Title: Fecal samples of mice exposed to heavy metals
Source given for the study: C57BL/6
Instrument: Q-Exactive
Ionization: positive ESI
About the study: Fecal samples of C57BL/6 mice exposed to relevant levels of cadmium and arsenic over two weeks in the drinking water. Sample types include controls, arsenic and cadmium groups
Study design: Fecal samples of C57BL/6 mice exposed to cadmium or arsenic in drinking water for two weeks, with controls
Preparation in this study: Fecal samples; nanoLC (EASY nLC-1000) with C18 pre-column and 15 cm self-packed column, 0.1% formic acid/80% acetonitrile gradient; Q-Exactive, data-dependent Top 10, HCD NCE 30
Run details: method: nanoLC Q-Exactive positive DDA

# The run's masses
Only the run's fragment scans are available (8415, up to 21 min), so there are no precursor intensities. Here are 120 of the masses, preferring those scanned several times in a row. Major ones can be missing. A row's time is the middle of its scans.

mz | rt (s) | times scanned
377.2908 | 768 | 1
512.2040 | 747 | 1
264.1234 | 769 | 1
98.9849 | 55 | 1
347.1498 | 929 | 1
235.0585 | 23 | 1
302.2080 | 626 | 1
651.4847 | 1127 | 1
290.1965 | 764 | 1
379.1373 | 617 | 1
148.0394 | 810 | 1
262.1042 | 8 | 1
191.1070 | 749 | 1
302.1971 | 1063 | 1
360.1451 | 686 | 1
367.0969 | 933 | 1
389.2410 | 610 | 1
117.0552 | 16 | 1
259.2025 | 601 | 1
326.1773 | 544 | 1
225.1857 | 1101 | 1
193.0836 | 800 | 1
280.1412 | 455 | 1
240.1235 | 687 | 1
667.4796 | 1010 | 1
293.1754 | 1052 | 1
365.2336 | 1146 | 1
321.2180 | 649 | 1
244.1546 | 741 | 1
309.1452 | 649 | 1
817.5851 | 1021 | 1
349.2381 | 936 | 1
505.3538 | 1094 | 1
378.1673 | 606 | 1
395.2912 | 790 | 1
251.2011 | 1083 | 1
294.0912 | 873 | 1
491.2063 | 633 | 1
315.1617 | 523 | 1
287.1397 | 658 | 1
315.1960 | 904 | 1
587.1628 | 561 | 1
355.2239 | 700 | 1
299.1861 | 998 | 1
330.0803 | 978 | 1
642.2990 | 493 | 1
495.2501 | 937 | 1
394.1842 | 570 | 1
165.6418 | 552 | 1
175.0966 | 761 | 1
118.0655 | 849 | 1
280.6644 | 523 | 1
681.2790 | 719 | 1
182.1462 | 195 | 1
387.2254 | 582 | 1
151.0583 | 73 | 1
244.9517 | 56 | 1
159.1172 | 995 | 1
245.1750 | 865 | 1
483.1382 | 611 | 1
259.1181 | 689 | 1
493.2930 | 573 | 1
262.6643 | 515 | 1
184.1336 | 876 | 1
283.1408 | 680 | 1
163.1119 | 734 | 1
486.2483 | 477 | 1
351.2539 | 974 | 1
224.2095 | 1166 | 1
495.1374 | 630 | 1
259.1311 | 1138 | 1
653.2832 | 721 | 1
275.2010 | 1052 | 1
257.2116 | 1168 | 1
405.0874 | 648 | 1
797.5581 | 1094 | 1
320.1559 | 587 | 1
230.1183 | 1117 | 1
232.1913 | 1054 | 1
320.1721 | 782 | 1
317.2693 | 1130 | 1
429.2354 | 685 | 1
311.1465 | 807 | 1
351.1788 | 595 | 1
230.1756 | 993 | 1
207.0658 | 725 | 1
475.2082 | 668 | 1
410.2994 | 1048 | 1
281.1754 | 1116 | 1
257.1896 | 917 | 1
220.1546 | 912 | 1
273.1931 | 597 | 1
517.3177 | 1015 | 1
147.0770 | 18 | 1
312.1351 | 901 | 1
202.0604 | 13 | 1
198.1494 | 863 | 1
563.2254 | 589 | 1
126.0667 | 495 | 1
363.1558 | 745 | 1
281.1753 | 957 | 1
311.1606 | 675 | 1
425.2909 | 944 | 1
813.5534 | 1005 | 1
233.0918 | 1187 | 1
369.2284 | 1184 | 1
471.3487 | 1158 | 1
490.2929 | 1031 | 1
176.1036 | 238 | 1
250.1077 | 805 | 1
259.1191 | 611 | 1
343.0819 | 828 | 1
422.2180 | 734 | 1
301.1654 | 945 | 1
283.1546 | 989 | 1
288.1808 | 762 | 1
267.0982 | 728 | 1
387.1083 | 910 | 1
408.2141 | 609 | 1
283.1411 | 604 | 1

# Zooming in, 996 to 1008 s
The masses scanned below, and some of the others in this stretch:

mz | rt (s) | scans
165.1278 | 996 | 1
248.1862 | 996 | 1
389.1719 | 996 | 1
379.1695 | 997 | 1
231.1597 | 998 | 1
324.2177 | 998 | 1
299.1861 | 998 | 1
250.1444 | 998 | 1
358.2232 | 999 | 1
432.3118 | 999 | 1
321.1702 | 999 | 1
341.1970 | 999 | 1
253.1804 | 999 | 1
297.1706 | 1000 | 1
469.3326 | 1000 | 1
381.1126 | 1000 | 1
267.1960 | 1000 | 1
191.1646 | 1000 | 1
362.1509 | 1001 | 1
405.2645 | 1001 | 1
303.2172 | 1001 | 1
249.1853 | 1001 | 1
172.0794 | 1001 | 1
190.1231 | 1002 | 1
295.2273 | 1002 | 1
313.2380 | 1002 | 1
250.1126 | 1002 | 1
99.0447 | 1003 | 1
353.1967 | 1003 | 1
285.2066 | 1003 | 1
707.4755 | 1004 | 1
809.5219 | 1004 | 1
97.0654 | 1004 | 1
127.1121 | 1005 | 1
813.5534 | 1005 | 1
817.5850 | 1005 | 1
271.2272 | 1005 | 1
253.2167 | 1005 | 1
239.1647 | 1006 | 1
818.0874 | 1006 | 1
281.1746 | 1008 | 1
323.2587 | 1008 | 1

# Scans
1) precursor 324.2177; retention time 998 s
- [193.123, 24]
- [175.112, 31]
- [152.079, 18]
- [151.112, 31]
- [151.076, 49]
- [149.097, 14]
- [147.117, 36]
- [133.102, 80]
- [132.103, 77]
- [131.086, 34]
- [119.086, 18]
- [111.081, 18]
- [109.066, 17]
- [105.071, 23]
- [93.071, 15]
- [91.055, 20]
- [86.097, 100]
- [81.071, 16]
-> Composition C18H30NO4+; not identified further. Class: Carboxylic acids and derivatives.
Assigned peaks: 81.071 C6H9+; 86.097 C5H12N+; 91.055 C7H7+; 93.071 C7H9+; 105.071 C8H9+; 109.066 C7H9O+; 111.081 C7H11O+; 119.086 C9H11+; 131.086 C10H11+; 132.103 C6H14NO2+; 133.102 C10H13+; 147.117 C11H15+; 149.097 C10H13O+; 151.076 C9H11O2+; 151.112 C10H15O+; 175.112 C12H15O+; 193.123 C12H17O2+

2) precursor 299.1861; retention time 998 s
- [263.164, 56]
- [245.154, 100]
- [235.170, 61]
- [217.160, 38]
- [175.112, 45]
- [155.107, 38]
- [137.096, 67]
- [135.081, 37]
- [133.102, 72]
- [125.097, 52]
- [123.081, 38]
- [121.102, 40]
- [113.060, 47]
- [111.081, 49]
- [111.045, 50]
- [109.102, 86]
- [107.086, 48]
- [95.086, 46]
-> Composition C16H27O5+; not identified further.
Assigned peaks: 95.086 C7H11+; 107.086 C8H11+; 109.102 C8H13+; 111.045 C6H7O2+; 111.081 C7H11O+; 113.060 C6H9O2+; 121.102 C9H13+; 123.081 C8H11O+; 125.097 C8H13O+; 133.102 C10H13+; 135.081 C9H11O+; 137.096 C9H13O+; 155.107 C9H15O2+; 217.160 C15H21O+; 235.170 C15H23O2+ (loss of CH2O2 + H2O); 245.154 C16H21O2+ (loss of 3 H2O)

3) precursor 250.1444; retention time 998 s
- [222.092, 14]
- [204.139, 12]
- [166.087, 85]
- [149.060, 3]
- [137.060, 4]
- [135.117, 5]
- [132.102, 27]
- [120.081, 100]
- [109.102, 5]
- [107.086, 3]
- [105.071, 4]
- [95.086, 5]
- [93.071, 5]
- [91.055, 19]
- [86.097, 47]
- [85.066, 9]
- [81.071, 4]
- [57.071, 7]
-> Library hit: 2-pentanamido-3-phenylpropanoic acid; C14H19NO3; [M+H]+; CCCCC(=O)NC(Cc1ccccc1)C(=O)O.
Assigned peaks: 57.071 C4H9+ (piece *CCCC); 81.071 C6H9+; 85.066 C5H9O+ (piece *C(=O)CCCC); 86.097 C5H12N+; 91.055 C7H7+ benzyl/tropylium; 93.071 C7H9+ (piece *Cc1ccccc1); 95.086 C7H11+; 105.071 C8H9+; 107.086 C8H11+; 109.102 C8H13+; 120.081 C8H10N+ phenylalanine immonium; 132.102 C6H14NO2+; 135.117 C10H15+; 149.060 C9H9O2+ (piece *C(Cc1ccccc1)C(=O)O); 166.087 C9H12NO2+ (piece *NC(Cc1ccccc1)C(=O)O); 204.139 C13H18NO+ (loss of CH2O2)

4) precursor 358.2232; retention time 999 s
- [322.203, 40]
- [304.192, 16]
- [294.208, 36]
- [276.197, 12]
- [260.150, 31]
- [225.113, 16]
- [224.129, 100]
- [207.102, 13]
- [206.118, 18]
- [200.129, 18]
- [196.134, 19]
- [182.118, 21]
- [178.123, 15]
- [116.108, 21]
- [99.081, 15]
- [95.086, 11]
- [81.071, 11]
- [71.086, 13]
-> Composition C18H32NO6+; not identified further.
Assigned peaks: 71.086 C5H11+; 81.071 C6H9+; 95.086 C7H11+; 99.081 C6H11O+; 116.108 C6H14NO+; 178.123 C11H16NO+; 182.118 C10H16NO2+; 196.134 C11H18NO2+; 200.129 C10H18NO3+; 224.129 C12H18NO3+; 225.113 C12H17O4+; 260.150 C12H22NO5+ (loss of C6H10O); 276.197 C17H26NO2+; 294.208 C17H28NO3+ (loss of CH2O2 + H2O); 304.192 C18H26NO3+ (loss of 3 H2O); 322.203 C18H28NO4+ (loss of 2 H2O)

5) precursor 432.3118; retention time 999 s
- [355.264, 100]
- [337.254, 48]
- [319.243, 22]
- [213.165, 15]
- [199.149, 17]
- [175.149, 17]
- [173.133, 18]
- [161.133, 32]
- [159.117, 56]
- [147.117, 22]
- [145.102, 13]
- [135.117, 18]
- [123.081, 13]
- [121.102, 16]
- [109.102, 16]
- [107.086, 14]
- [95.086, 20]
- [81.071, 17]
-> Composition C26H42NO4+; not identified further. Class: Steroids and steroid derivatives.
Assigned peaks: 81.071 C6H9+; 95.086 C7H11+; 107.086 C8H11+; 109.102 C8H13+; 121.102 C9H13+; 123.081 C8H11O+; 135.117 C10H15+; 145.102 C11H13+; 147.117 C11H15+; 159.117 C12H15+; 161.133 C12H17+; 173.133 C13H17+; 175.149 C13H19+; 199.149 C15H19+; 213.165 C16H21+; 319.243 C24H31+; 337.254 C24H33O+; 355.264 C24H35O2+ (loss of C2H7NO2)

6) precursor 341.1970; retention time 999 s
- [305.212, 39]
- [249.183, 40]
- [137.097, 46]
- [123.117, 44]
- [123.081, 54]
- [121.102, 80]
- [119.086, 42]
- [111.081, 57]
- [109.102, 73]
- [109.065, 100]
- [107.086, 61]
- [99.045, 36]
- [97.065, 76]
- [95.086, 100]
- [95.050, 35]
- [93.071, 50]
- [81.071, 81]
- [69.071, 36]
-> C18H29O6+; most likely C18H28O6 as [M+H]+. No structure assigned.
Assigned peaks: 69.071 C5H9+; 81.071 C6H9+; 93.071 C7H9+; 95.050 C6H7O+; 95.086 C7H11+; 97.065 C6H9O+; 99.045 C5H7O2+; 107.086 C8H11+; 109.065 C7H9O+; 109.102 C8H13+; 111.081 C7H11O+; 119.086 C9H11+; 121.102 C9H13+; 123.081 C8H11O+; 123.117 C9H15+; 137.097 C9H13O+

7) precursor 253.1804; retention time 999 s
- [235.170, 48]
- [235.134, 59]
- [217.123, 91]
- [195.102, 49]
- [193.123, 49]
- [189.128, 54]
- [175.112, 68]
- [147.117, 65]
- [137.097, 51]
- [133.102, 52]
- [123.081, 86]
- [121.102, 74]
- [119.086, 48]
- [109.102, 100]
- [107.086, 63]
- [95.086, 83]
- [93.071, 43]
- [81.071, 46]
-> Composition C15H25O3+; not identified further.
Assigned peaks: 81.071 C6H9+; 93.071 C7H9+; 95.086 C7H11+; 107.086 C8H11+; 109.102 C8H13+; 119.086 C9H11+; 121.102 C9H13+; 123.081 C8H11O+; 133.102 C10H13+; 137.097 C9H13O+; 147.117 C11H15+; 175.112 C12H15O+; 189.128 C13H17O+; 193.123 C12H17O2+ (loss of C3H8O); 195.102 C11H15O3+ (loss of C4H10); 235.170 C15H23O2+ (loss of H2O)

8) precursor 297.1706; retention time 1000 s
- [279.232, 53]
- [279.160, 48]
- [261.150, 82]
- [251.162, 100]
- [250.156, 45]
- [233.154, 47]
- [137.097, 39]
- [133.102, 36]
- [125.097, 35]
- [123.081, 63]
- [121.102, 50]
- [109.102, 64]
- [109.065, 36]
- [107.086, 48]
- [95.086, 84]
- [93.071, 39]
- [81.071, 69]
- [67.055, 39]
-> Composition C16H25O5+; not identified further.
Assigned peaks: 67.055 C5H7+; 81.071 C6H9+; 93.071 C7H9+; 95.086 C7H11+; 107.086 C8H11+; 109.065 C7H9O+; 109.102 C8H13+; 121.102 C9H13+; 123.081 C8H11O+; 125.097 C8H13O+; 133.102 C10H13+; 137.097 C9H13O+; 233.154 C15H21O2+ (loss of CH2O2 + H2O); 261.150 C16H21O3+ (loss of 2 H2O); 279.160 C16H23O4+ (loss of H2O)

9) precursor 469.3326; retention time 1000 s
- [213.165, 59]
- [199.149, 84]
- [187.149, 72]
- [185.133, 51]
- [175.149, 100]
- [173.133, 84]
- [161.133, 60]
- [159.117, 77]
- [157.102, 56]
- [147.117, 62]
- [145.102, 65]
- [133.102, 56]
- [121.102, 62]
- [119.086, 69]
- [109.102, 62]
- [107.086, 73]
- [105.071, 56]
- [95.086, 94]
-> Composition C30H45O4+; not identified further.
Assigned peaks: 95.086 C7H11+; 105.071 C8H9+; 107.086 C8H11+; 109.102 C8H13+; 119.086 C9H11+; 121.102 C9H13+; 133.102 C10H13+; 145.102 C11H13+; 147.117 C11H15+; 157.102 C12H13+; 159.117 C12H15+; 161.133 C12H17+; 173.133 C13H17+; 175.149 C13H19+; 185.133 C14H17+; 187.149 C14H19+; 199.149 C15H19+; 213.165 C16H21+

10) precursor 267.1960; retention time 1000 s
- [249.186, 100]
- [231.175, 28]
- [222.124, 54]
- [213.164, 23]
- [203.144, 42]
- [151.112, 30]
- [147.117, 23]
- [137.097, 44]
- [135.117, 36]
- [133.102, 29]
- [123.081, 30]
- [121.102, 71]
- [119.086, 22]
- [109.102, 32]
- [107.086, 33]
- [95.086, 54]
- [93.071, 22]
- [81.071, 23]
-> Composition C16H27O3+; not identified further.
Assigned peaks: 81.071 C6H9+; 93.071 C7H9+; 95.086 C7H11+; 107.086 C8H11+; 109.102 C8H13+; 119.086 C9H11+; 121.102 C9H13+; 123.081 C8H11O+; 133.102 C10H13+; 135.117 C10H15+; 137.097 C9H13O+; 147.117 C11H15+; 151.112 C10H15O+; 203.144 C14H19O+; 213.164 C16H21+ (loss of 3 H2O); 231.175 C16H23O+ (loss of 2 H2O); 249.186 C16H25O2+ (loss of H2O)

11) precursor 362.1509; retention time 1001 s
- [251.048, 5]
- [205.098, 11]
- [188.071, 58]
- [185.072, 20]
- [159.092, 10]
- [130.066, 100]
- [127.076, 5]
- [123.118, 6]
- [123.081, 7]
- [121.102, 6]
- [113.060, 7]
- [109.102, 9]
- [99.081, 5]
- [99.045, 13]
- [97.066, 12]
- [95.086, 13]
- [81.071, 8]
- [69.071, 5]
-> Likely Indole-3-acetyl-L-tryptophan, O=C(Cc1c[nH]c2ccccc12)NC(Cc1c[nH]c2ccccc12)C(=O)O (C21H19N3O3, [M+H]+).
Assigned peaks: 69.071 C5H9+; 81.071 C6H9+; 95.086 C7H11+; 97.066 C6H9O+; 99.045 C5H7O2+; 99.081 C6H11O+; 109.102 C8H13+; 113.060 C6H9O2+; 121.102 C9H13+; 123.081 C8H11O+; 127.076 C7H11O2+; 130.066 C9H8N+ indolylmethyl (quinolinium); 159.092 C10H11N2+ tryptophan immonium; 185.072 C11H9N2O+; 188.071 C11H10NO2+ (piece *C(Cc1c[nH]c2ccccc12)C(=O)O); 205.098 C11H13N2O2+ (piece *NC(Cc1c[nH]c2ccccc12)C(=O)O)
Ranked candidates for C21H19N3O3 [M+H]+: Indole-3-acetyl-L-tryptophan, O=C(Cc1c[nH]c2ccccc12)NC(Cc1c[nH]c2ccccc12)C(=O)O: 84%; not listed: 16%

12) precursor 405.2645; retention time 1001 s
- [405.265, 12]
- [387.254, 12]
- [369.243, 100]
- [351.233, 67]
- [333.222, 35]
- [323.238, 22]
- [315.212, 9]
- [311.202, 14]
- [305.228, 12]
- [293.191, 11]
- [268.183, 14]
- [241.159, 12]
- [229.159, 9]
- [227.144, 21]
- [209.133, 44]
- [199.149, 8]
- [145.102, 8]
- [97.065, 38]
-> Composition C24H37O5+; not identified further. Class: Steroids and steroid derivatives.
Assigned peaks: 97.065 C6H9O+; 145.102 C11H13+; 199.149 C15H19+; 209.133 C16H17+; 227.144 C16H19O+; 229.159 C16H21O+; 241.159 C17H21O+; 268.183 C19H24O+•; 293.191 C21H25O+; 305.228 C23H29+; 311.202 C21H27O2+; 315.212 C24H27+; 323.238 C23H31O+; 333.222 C24H29O+; 351.233 C24H31O2+ (loss of 3 H2O); 369.243 C24H33O3+ (loss of 2 H2O); 387.254 C24H35O4+ (loss of H2O); 405.265 C24H37O5+ (precursor)

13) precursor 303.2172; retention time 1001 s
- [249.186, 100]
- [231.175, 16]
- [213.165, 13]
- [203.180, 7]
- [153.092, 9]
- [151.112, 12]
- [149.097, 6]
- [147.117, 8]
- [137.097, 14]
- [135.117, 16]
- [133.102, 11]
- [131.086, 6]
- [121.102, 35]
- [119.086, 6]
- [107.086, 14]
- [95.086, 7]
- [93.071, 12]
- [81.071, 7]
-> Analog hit: 13,14-dihydro Prostaglandin F1-alpha | CCCCCC(O)CCC1C(O)CC(O)C1CCCCCCC(=O)O | [M+H]+ | delta -56.0626 | -C4H8. So [M+H]+ of C16H30O5. The formula is firmer than the structure.
Assigned peaks: 81.071 C6H9+; 93.071 C7H9+; 95.086 C7H11+; 107.086 C8H11+; 119.086 C9H11+; 121.102 C9H13+; 131.086 C10H11+; 133.102 C10H13+; 135.117 C10H15+; 147.117 C11H15+; 213.165 C16H21+; 231.175 C16H23O+; 249.186 C16H25O2+ (loss of 3 H2O)

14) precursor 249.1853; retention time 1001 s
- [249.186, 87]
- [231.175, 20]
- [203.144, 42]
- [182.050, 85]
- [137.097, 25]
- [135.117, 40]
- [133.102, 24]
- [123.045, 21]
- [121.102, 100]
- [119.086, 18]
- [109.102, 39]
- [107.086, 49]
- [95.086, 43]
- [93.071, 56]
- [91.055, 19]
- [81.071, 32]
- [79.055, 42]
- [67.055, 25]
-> Composition C16H25O2+; not identified further.
Assigned peaks: 67.055 C5H7+; 79.055 C6H7+; 81.071 C6H9+; 91.055 C7H7+; 93.071 C7H9+; 95.086 C7H11+; 107.086 C8H11+; 109.102 C8H13+; 119.086 C9H11+; 121.102 C9H13+; 123.045 C7H7O2+; 133.102 C10H13+; 135.117 C10H15+; 137.097 C9H13O+; 203.144 C14H19O+ (loss of C2H6O); 231.175 C16H23O+ (loss of H2O); 249.186 C16H25O2+ (precursor)

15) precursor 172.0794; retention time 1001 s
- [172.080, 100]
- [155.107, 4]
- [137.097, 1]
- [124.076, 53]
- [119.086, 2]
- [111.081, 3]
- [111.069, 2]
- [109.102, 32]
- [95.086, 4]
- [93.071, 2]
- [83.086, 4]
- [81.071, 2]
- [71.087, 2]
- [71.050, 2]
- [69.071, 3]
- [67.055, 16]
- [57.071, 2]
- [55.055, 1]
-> C8H14NOS+; most likely C8H13NOS as [M+H]+. No structure assigned.
Assigned peaks: 67.055 C5H7+; 69.071 C5H9+; 81.071 C6H9+ (loss of C2H5NOS); 83.086 C6H11+ (loss of C2H3NOS); 95.086 C7H11+ (loss of CH3NOS); 109.102 C8H13+ (loss of HNOS); 111.081 C7H11O+ (loss of CH3NS); 124.076 C7H10NO+ (loss of CH4S); 172.080 C8H14NOS+ (precursor)

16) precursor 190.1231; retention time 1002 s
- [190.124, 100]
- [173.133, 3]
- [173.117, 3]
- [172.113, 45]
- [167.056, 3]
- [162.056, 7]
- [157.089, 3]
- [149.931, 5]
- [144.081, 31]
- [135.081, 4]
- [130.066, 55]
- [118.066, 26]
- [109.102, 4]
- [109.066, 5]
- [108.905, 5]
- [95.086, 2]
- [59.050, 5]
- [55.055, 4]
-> C12H16NO+; most likely C12H15NO as [M+H]+. No structure assigned. Class: Indoles and derivatives.
Assigned peaks: 55.055 C4H7+; 59.050 C3H7O+; 95.086 C7H11+ (loss of C5H5NO); 109.066 C7H9O+ (loss of C5H7N); 109.102 C8H13+ (loss of C4H3NO); 118.066 C8H8N+ (loss of C4H8O); 130.066 C9H8N+ (loss of C3H8O); 135.081 C9H11O+ (loss of C3H5N); 144.081 C10H10N+ (loss of C2H6O); 172.113 C12H14N+ (loss of H2O); 190.124 C12H16NO+ (precursor)

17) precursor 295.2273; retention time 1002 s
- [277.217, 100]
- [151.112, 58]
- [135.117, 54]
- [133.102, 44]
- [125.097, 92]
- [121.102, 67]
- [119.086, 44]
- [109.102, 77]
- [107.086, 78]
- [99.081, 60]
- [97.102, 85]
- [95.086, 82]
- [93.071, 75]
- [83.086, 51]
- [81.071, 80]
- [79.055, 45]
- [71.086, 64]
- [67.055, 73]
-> Composition C18H31O3+; not identified further.
Assigned peaks: 67.055 C5H7+; 71.086 C5H11+; 79.055 C6H7+; 81.071 C6H9+; 83.086 C6H11+; 93.071 C7H9+; 95.086 C7H11+; 97.102 C7H13+; 99.081 C6H11O+; 107.086 C8H11+; 109.102 C8H13+; 119.086 C9H11+; 121.102 C9H13+; 125.097 C8H13O+; 133.102 C10H13+; 135.117 C10H15+; 151.112 C10H15O+; 277.217 C18H29O2+ (loss of H2O)

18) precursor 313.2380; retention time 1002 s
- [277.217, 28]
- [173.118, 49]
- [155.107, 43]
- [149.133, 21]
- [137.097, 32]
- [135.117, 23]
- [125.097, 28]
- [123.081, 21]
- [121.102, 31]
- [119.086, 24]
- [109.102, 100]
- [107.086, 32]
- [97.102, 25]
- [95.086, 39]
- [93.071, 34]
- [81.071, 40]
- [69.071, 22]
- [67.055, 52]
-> Level 3: related to FA 18:2;O, with +O (+15.9949 Da). So [M+H]+ of C18H32O4. Suggests an extra oxygen (hydroxylated or oxidized form). Treat the relationship as a lead only.
Assigned peaks: 67.055 C5H7+; 69.071 C5H9+; 81.071 C6H9+; 93.071 C7H9+; 95.086 C7H11+; 97.102 C7H13+; 107.086 C8H11+; 109.102 C8H13+; 119.086 C9H11+; 121.102 C9H13+; 123.081 C8H11O+; 125.097 C8H13O+; 135.117 C10H15+; 137.097 C9H13O+; 149.133 C11H17+; 155.107 C9H15O2+; 277.217 C18H29O2+ (loss of 2 H2O)

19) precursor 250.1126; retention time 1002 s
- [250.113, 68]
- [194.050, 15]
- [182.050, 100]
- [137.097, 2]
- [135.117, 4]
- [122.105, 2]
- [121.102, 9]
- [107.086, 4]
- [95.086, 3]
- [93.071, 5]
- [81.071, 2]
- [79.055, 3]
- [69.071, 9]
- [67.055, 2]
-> C11H16N5S+; most likely C11H15N5S as [M+H]+. No structure assigned.
Assigned peaks: 69.071 C5H9+; 93.071 C7H9+; 107.086 C8H11+; 182.050 C6H8N5S+ (loss of C5H8); 194.050 C7H8N5S+ (loss of C4H8); 250.113 C11H16N5S+ (precursor)
Ranked candidates for C11H15N5S [M+H]+: N-(3-methylbut-2-enyl)-2-methylsulfanyl-7H-purin-6-amine, CSc1nc(NCC=C(C)C)c2[nH]cnc2n1: 31%; not listed: 69%

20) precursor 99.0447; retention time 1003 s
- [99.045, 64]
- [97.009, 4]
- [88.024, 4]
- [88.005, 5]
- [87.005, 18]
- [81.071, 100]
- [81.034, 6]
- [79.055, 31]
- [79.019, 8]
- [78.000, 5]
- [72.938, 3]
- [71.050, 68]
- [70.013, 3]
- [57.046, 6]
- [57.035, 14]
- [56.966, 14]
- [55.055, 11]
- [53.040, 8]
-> Best ion formula, uncertain: C5H7O2+.

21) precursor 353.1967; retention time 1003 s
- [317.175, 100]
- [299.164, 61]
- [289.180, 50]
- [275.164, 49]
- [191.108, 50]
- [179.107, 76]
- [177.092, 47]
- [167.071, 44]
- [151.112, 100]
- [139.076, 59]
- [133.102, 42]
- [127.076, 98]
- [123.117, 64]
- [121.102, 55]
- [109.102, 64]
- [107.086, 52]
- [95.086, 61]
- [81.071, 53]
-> C19H29O6+; most likely C19H28O6 as [M+H]+. No structure assigned.
Assigned peaks: 81.071 C6H9+; 95.086 C7H11+; 107.086 C8H11+; 109.102 C8H13+; 121.102 C9H13+; 123.117 C9H15+; 127.076 C7H11O2+; 133.102 C10H13+; 139.076 C8H11O2+; 151.112 C10H15O+; 167.071 C9H11O3+; 177.092 C11H13O2+; 179.107 C11H15O2+; 191.108 C12H15O2+

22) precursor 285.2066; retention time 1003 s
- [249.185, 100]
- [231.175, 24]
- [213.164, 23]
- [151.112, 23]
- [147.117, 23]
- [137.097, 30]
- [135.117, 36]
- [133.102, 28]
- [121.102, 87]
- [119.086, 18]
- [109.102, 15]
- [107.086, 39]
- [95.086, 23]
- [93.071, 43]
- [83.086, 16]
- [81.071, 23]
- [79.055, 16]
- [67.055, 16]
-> Elutes with scan 13, and together they fit one molecule, C16H30O5, as [M+H]+ there and [M+H-H2O]+ here. The ion is then C16H29O4+.
Assigned peaks: 67.055 C5H7+; 79.055 C6H7+; 81.071 C6H9+; 83.086 C6H11+; 93.071 C7H9+; 95.086 C7H11+; 107.086 C8H11+; 109.102 C8H13+; 119.086 C9H11+; 121.102 C9H13+; 133.102 C10H13+; 135.117 C10H15+; 137.097 C9H13O+; 147.117 C11H15+; 151.112 C10H15O+; 213.164 C16H21+; 231.175 C16H23O+ (loss of 3 H2O); 249.185 C16H25O2+ (loss of 2 H2O)

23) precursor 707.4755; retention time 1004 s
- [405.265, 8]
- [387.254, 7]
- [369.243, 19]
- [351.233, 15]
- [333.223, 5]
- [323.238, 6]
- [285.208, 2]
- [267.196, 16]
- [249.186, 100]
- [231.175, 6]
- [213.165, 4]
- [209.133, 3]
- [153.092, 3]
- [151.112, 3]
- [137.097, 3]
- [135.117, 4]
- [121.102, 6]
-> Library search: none. Candidate ion formulas, none certain: C40H67O10+, score 0.66. Top candidate: [M+H]+ of C40H66O10. Assuming C40H67O10+: fragments: 405.265 C24H37O5+, 387.254 C24H35O4+, 369.243 C24H33O3+, 351.233 C24H31O2+, 333.223 C24H29O+, 323.238 C23H31O+, 267.196 C16H27O3+, 249.186 C16H25O2+, 231.175 C16H23O+, 213.165 C16H21+, 121.102 C9H13+.

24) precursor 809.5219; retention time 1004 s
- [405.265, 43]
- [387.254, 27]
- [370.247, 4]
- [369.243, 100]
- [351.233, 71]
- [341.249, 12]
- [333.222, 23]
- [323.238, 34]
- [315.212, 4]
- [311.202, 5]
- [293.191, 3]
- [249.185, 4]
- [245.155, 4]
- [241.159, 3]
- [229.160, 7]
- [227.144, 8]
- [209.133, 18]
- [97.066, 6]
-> Composition C48H73O10+; not identified further. Class: Steroids and steroid derivatives.
Assigned peaks: 97.066 C6H9O+; 209.133 C16H17+; 227.144 C16H19O+; 229.160 C16H21O+; 311.202 C21H27O2+; 315.212 C24H27+; 323.238 C23H31O+; 333.222 C24H29O+; 341.249 C23H33O2+; 351.233 C24H31O2+; 369.243 C24H33O3+; 387.254 C24H35O4+; 405.265 C24H37O5+

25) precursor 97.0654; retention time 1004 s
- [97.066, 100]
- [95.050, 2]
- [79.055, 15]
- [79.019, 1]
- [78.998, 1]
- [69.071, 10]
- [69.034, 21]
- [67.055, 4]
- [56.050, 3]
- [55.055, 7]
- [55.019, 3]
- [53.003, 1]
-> Composition C6H9O+; not identified further.
Assigned peaks: 53.003 C3HO+ (loss of C3H8); 55.019 C3H3O+ (loss of C3H6); 55.055 C4H7+ (loss of C2H2O); 67.055 C5H7+ (loss of CH2O); 69.034 C4H5O+ (loss of C2H4); 69.071 C5H9+ (loss of CO); 79.055 C6H7+ (loss of H2O); 97.066 C6H9O+ (precursor)

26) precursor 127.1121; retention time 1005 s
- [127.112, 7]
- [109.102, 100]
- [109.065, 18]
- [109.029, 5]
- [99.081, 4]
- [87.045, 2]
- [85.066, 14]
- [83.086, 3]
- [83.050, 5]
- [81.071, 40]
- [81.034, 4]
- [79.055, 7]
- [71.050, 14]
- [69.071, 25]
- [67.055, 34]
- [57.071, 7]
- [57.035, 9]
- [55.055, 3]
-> Composition C8H15O+; not identified further.
Assigned peaks: 57.035 C3H5O+ (loss of C5H10); 57.071 C4H9+ (loss of C4H6O); 67.055 C5H7+ (loss of C3H8O); 69.071 C5H9+ (loss of C3H6O); 71.050 C4H7O+ (loss of C4H8); 79.055 C6H7+; 81.071 C6H9+ (loss of C2H6O); 83.050 C5H7O+ (loss of C3H8); 85.066 C5H9O+ (loss of C3H6); 99.081 C6H11O+ (loss of C2H4); 109.102 C8H13+ (loss of H2O); 127.112 C8H15O+ (precursor)

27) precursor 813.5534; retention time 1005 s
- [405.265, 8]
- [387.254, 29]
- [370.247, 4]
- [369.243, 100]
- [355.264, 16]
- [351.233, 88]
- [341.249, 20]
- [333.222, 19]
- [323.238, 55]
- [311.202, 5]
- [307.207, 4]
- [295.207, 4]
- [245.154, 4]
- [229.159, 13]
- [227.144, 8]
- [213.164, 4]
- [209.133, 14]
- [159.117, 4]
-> Best ion formula, uncertain: C48H77O10+.
Assigned peaks: 209.133 C16H17+; 213.164 C16H21+; 227.144 C16H19O+; 229.159 C16H21O+; 245.154 C16H21O2+; 307.207 C22H27O+; 311.202 C21H27O2+; 323.238 C23H31O+; 333.222 C24H29O+; 341.249 C23H33O2+; 351.233 C24H31O2+; 355.264 C24H35O2+; 369.243 C24H33O3+; 387.254 C24H35O4+; 405.265 C24H37O5+

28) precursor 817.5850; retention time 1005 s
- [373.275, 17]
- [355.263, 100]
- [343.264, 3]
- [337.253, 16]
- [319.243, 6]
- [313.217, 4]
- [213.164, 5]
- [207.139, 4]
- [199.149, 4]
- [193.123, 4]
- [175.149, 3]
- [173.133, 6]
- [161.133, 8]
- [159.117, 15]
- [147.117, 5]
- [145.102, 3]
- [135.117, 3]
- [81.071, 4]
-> Composition C48H81O10+; not identified further.

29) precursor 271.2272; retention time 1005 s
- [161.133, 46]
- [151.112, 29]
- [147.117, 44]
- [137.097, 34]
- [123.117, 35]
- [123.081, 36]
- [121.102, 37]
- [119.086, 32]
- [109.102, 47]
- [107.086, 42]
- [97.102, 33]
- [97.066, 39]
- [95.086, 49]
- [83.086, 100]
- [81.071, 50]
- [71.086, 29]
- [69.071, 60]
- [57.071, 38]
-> Composition C16H31O3+; not identified further.
Assigned peaks: 57.071 C4H9+; 69.071 C5H9+; 71.086 C5H11+; 81.071 C6H9+; 83.086 C6H11+; 95.086 C7H11+; 97.066 C6H9O+; 97.102 C7H13+; 107.086 C8H11+; 109.102 C8H13+; 119.086 C9H11+; 121.102 C9H13+; 123.081 C8H11O+; 123.117 C9H15+; 137.097 C9H13O+; 147.117 C11H15+

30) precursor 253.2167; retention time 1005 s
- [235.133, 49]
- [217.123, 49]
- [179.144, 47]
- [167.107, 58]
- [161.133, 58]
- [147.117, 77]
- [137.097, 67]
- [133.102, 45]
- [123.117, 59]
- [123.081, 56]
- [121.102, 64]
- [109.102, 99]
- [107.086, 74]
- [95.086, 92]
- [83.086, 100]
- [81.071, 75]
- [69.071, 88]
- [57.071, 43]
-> Composition C16H29O2+; not identified further.
Assigned peaks: 57.071 C4H9+; 69.071 C5H9+; 81.071 C6H9+; 83.086 C6H11+; 95.086 C7H11+; 107.086 C8H11+; 109.102 C8H13+; 121.102 C9H13+; 123.081 C8H11O+; 123.117 C9H15+; 133.102 C10H13+; 137.097 C9H13O+; 167.107 C10H15O2+ (loss of C6H14); 179.144 C12H19O+ (loss of C4H10O)

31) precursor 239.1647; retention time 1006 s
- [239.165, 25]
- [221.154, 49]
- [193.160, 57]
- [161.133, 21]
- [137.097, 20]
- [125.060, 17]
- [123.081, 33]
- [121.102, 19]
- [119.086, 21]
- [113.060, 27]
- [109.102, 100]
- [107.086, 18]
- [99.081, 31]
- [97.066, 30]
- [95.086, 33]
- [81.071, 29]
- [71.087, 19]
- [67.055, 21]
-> Composition C14H23O3+; not identified further.
Assigned peaks: 67.055 C5H7+; 71.087 C5H11+; 81.071 C6H9+; 95.086 C7H11+; 97.066 C6H9O+; 99.081 C6H11O+; 107.086 C8H11+; 109.102 C8H13+; 113.060 C6H9O2+; 119.086 C9H11+; 121.102 C9H13+; 123.081 C8H11O+; 125.060 C7H9O2+; 137.097 C9H13O+; 161.133 C12H17+ (loss of C2H6O3); 193.160 C13H21O+ (loss of CH2O2); 221.154 C14H21O2+ (loss of H2O); 239.165 C14H23O3+ (precursor)

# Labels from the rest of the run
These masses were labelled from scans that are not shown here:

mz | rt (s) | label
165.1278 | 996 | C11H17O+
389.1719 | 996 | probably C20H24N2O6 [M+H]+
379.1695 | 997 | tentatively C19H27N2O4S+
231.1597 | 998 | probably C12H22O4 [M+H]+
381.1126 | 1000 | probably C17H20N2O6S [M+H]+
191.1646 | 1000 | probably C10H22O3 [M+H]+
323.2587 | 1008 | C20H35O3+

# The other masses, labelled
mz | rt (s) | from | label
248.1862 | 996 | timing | probably [M+NH4]+ of the molecule that gives 231.1597 (C12H22O4)
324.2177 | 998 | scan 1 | C18H30NO4+
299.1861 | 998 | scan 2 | C16H27O5+
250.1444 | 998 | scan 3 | putatively 2-pentanamido-3-phenylpropanoic acid, C14H19NO3 [M+H]+
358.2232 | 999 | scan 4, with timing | probably [M+NH4]+ of the molecule that gives 341.1970 (C18H28O6)
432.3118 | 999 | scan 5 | C26H42NO4+
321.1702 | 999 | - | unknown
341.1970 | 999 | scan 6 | probably C18H28O6 [M+H]+
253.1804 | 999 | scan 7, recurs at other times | C15H25O3+ (perhaps background, or a peak's tail)
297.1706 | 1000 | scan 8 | C16H25O5+
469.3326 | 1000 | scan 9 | C30H45O4+
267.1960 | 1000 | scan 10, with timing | probably [M+H-2H2O]+ of the molecule that gives 303.2172 (C16H30O5)
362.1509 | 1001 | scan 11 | likely Indole-3-acetyl-L-tryptophan, C21H19N3O3 [M+H]+
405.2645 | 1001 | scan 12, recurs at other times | C24H37O5+ (perhaps background, or a peak's tail)
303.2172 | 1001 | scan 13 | probably C16H30O5 [M+H]+
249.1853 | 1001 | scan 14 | C16H25O2+
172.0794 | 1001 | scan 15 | probably C8H13NOS [M+H]+
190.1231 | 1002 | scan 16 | probably C12H15NO [M+H]+
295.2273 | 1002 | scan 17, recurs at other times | C18H31O3+ (perhaps background, or a peak's tail)
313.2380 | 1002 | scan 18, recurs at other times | probably C18H32O4 [M+H]+ (perhaps background, or a peak's tail)
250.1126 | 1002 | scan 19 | probably C11H15N5S [M+H]+
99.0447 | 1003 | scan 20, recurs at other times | tentatively C5H7O2+ (perhaps background, or a peak's tail)
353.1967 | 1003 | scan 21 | probably C19H28O6 [M+H]+
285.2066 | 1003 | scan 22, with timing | probably [M+H-H2O]+ of the molecule that gives 303.2172 (C16H30O5)
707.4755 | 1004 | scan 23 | unknown
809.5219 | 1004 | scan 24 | C48H73O10+
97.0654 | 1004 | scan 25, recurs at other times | C6H9O+ (perhaps background, or a peak's tail)
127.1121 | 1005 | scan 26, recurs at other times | C8H15O+ (perhaps background, or a peak's tail)
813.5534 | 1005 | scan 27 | tentatively C48H77O10+
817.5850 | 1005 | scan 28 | probably C48H81O10+
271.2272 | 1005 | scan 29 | C16H31O3+
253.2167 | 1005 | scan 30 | C16H29O2+
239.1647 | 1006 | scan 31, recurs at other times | C14H23O3+ (perhaps background, or a peak's tail)
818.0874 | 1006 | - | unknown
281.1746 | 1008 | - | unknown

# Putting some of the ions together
- At 998 s, 2 masses probably come from one molecule, C12H22O4: 231.1597 [M+H]+ and 248.1862 [M+NH4]+.
- At 999 s, 2 masses probably come from one molecule, C18H28O6: 341.1970 [M+H]+ and 358.2232 [M+NH4]+.
- At 1001 s, 3 masses probably come from one molecule, C16H30O5: 303.2172 [M+H]+, 285.2066 [M+H-H2O]+ and 267.1960 [M+H-2H2O]+.